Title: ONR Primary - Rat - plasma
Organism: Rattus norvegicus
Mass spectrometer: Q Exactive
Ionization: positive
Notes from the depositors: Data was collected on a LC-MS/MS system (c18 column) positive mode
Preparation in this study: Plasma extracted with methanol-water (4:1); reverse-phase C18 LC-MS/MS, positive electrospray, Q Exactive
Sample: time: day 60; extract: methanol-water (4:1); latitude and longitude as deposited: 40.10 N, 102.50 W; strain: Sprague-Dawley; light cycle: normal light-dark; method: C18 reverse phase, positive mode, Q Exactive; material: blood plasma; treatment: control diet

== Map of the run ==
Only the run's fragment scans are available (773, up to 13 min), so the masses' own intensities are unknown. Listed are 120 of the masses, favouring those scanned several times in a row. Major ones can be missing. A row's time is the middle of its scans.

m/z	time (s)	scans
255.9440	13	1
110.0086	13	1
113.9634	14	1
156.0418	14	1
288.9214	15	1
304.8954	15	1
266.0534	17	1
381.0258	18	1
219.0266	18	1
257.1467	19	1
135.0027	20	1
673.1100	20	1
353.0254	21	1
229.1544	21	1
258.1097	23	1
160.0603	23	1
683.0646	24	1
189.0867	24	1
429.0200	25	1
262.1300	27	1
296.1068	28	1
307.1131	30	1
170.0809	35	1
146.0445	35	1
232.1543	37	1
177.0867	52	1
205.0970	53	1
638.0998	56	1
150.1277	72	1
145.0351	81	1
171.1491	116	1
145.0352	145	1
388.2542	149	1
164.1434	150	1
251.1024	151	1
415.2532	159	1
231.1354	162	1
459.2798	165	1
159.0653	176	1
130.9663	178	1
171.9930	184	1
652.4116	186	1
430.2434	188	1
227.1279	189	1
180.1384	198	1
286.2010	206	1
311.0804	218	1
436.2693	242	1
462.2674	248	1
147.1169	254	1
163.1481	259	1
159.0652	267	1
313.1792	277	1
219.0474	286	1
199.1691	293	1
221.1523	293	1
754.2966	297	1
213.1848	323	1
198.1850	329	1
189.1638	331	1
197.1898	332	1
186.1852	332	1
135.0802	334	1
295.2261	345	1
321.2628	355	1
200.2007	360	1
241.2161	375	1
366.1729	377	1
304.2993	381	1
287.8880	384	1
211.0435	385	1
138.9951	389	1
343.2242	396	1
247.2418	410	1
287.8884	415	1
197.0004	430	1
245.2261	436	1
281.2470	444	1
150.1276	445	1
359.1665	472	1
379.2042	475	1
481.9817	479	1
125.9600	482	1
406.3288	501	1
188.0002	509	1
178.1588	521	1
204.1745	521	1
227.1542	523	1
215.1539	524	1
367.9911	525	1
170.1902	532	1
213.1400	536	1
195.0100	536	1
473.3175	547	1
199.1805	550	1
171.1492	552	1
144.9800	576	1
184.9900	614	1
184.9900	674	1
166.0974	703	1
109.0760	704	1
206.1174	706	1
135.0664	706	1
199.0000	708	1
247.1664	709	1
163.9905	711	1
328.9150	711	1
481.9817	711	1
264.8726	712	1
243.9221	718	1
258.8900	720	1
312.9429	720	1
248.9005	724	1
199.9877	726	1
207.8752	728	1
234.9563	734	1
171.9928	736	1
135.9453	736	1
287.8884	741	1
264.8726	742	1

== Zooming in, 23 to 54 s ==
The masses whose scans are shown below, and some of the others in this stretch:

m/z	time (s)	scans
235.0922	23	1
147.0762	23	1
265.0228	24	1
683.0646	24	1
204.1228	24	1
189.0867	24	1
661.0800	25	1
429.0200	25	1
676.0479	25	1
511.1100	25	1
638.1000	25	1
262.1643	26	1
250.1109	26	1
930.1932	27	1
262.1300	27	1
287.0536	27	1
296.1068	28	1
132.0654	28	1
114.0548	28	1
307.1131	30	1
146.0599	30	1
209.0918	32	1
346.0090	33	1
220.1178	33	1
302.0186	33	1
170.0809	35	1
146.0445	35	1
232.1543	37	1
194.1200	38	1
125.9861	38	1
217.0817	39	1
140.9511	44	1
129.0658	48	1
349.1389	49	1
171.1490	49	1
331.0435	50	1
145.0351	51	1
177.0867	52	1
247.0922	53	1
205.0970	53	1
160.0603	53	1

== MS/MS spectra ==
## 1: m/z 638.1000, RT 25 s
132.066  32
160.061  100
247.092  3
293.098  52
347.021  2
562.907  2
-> No formula scored well. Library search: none.

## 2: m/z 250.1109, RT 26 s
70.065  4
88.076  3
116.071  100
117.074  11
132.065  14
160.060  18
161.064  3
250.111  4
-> Formula candidates: C10H20NO4S+, score 0.53. Under C10H20NO4S+: assigned product ions: 160.060 C6H10NO4+, 116.071 C5H10NO2+. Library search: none.

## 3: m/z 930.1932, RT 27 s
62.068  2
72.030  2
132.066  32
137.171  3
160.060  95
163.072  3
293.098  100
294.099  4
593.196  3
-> No formula scored well. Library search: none.

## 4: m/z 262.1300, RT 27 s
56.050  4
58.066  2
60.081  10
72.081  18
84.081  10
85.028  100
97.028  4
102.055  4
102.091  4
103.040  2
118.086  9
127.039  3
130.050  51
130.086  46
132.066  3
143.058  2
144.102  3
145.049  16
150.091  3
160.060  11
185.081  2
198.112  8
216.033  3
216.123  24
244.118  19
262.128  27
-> Peaks explained: 244.118 C11H18NO5+, 216.123 C10H18NO4+, 130.086 C6H12NO2+, 130.050 C5H8NO3+, 85.028 C4H5O2+, 72.081 C4H10N+. Tentative composition C11H20NO6+. Estimated probability 0.80.

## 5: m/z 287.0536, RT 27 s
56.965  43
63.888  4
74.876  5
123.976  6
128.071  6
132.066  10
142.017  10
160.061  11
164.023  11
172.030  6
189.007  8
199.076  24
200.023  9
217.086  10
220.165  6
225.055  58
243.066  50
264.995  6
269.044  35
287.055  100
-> Precursor loses H2O to 269.044. No formula scored well. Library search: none.

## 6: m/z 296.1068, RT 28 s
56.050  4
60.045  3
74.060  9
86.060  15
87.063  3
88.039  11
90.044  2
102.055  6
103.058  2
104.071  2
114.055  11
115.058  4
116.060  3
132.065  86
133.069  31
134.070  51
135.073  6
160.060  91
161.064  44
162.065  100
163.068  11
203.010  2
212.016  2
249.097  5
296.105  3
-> No formula scored well. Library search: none.

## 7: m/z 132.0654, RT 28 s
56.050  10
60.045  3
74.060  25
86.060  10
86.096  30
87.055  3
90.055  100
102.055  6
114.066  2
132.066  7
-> Precursor loses C2H2O to 90.055. [M+H]+ of C5H9NO3; best candidate, uncertain: N-acetylalanine, CC(=O)NC(C)C(=O)O. Estimated probability 0.51. Class: Carboxylic acids and derivatives.
Chance of each structure for C5H9NO3 [M+H]+:
- 51% N-acetylalanine, CC(=O)NC(C)C(=O)O
- 49% other

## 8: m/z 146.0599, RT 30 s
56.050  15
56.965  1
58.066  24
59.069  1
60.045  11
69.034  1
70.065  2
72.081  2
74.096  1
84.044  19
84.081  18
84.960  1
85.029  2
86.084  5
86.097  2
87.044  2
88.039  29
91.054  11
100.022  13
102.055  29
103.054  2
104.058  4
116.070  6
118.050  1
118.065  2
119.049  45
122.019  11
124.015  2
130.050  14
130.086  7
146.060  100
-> Precursor loses HCN to 119.049. Tentative composition C9H8NO+. May be an in-source fragment.

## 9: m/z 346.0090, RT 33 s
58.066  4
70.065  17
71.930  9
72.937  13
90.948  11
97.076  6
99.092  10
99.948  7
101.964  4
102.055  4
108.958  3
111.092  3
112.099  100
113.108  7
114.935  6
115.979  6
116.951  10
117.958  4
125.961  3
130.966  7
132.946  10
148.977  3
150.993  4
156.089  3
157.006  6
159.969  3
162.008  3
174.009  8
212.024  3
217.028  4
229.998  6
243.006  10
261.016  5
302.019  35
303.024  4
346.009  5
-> Likely iron adduct ion: FeC10H14N2O8+. Estimated probability 0.67.

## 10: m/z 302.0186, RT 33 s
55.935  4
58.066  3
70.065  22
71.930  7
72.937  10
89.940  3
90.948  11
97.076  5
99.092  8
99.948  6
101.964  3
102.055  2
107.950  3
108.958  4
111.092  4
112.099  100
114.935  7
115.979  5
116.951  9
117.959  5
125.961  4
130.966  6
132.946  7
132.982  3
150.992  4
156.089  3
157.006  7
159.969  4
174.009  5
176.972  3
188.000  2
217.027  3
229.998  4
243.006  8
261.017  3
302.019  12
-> No formula scored well. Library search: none.

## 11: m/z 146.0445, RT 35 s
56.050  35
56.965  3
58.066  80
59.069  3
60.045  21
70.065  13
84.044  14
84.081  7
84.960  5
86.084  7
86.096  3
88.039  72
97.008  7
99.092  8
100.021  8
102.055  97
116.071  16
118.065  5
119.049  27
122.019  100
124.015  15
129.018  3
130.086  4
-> Precursor loses CO2 to 102.055, C3H2O3 to 60.045. Tentative composition C5H8NO4+. Estimated probability 0.62.

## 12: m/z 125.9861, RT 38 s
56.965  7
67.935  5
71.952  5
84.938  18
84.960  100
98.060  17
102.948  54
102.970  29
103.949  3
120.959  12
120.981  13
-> Reads as inorganic or metal-containing ion. Estimated probability 0.80.

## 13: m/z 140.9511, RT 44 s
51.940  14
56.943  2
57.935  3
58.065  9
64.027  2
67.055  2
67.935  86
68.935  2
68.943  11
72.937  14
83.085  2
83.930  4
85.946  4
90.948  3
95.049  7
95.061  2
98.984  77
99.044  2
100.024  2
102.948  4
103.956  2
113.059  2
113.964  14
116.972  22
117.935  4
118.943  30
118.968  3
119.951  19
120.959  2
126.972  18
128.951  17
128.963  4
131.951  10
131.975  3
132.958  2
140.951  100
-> Reads as inorganic or metal-containing ion. Estimated probability 0.80.

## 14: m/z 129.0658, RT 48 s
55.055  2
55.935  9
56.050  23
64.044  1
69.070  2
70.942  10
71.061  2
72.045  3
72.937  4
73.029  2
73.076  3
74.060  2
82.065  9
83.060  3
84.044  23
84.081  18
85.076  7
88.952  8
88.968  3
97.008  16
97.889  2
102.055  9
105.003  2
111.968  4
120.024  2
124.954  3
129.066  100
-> Precursor loses HCN to 102.055, CO2 to 85.076, CH3NO to 84.044, CH2O2 to 83.060. Composition C5H9N2O2+; not identified further.

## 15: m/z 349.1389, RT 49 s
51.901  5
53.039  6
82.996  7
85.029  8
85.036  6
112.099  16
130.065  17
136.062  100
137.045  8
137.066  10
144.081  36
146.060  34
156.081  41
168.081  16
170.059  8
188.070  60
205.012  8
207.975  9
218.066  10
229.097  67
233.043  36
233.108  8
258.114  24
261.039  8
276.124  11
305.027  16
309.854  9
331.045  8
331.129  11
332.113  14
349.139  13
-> Precursor loses NH3 to 332.113, H2O to 331.129, C8H13NO5 to 146.060. Tentative composition C17H21N2O6+. Another ion of the same compound would help confirm this. Estimated probability 0.77.

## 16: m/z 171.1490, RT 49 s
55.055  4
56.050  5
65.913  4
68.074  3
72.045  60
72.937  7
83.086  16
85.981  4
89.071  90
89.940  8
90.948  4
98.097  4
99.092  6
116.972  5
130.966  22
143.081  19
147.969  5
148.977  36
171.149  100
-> Fragment formulas: 89.071 C3H9N2O+, 83.086 C6H11+, 72.045 C3H6NO+. [M+H]+ of C9H18N2O; best candidate, uncertain: 3-Cyclohexyl-1,1-dimethylurea, CN(C)C(=O)NC1CCCCC1. Estimated probability 0.57.
Chance of each structure for C9H18N2O [M+H]+:
- 57% 3-Cyclohexyl-1,1-dimethylurea, CN(C)C(=O)NC1CCCCC1
- 43% other

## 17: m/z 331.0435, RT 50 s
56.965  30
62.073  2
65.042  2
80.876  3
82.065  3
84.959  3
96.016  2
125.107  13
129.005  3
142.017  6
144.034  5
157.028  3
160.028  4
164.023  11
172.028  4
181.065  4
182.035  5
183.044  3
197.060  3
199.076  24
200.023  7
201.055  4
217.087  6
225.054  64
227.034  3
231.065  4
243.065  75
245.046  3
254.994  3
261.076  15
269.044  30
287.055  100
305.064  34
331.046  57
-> Precursor loses CO2 to 287.055. No formula scored well. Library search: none.

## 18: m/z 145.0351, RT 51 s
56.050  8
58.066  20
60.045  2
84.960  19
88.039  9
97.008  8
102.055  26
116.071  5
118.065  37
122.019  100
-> No formula scored well. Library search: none.

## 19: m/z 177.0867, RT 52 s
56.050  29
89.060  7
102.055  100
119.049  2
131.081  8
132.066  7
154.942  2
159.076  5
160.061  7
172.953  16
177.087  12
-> Precursor loses C2H5NO2 to 102.055. [M+H]+ of C6H12N2O4, probably Ethylenediaminediacetic acid, O=C(O)CNCCNCC(=O)O. Estimated probability 0.71. Class: Carboxylic acids and derivatives.
Chance of each structure for C6H12N2O4 [M+H]+:
- 71% Ethylenediaminediacetic acid, O=C(O)CNCCNCC(=O)O
- 11% 2-[2-aminoethyl(carboxymethyl)amino]acetic acid, NCCN(CC(=O)O)CC(=O)O
- 18% other

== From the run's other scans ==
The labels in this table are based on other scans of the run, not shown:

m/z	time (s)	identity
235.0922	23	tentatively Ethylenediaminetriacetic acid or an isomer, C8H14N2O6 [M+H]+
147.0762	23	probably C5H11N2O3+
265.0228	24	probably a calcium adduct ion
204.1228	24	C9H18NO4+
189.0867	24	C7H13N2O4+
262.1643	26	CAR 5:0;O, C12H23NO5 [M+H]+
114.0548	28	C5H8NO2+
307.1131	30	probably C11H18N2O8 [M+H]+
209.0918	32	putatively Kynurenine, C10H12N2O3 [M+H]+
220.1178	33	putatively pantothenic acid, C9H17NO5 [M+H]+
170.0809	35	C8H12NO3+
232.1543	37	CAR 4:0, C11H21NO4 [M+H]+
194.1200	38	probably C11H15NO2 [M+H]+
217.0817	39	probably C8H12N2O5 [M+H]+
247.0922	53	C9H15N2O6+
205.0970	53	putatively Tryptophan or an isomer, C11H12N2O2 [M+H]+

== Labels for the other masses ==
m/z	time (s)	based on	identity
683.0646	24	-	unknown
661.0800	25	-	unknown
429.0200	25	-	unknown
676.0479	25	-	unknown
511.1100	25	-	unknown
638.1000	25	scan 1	unknown
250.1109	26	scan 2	unknown
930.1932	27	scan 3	unknown
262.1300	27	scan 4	tentatively C11H20NO6+
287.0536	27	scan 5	unknown
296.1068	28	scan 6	unknown
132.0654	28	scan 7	tentatively N-acetylalanine, C5H9NO3 [M+H]+
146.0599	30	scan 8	tentatively C9H8NO+
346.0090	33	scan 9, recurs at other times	probably an iron adduct ion (perhaps background, or a peak's tail)
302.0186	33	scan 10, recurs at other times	unknown (perhaps background, or a peak's tail)
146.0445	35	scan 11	tentatively C5H8NO4+
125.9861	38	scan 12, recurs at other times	probably an inorganic or metal-containing ion (perhaps background, or a peak's tail)
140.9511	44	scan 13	probably an inorganic or metal-containing ion
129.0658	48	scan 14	probably C5H9N2O2+
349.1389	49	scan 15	tentatively C17H21N2O6+
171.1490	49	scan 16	tentatively 3-Cyclohexyl-1,1-dimethylurea, C9H18N2O [M+H]+
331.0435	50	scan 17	unknown
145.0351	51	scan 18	unknown
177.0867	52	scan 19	likely Ethylenediaminediacetic acid, C6H12N2O4 [M+H]+
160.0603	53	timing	probably [M+H-NH3]+ of the molecule that gives 177.0867 (likely Ethylenediaminediacetic acid)

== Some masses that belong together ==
- At 52 s, 2 masses probably come from one molecule, likely Ethylenediaminediacetic acid (C6H12N2O4): 177.0867 [M+H]+ and 160.0603 [M+H-NH3]+.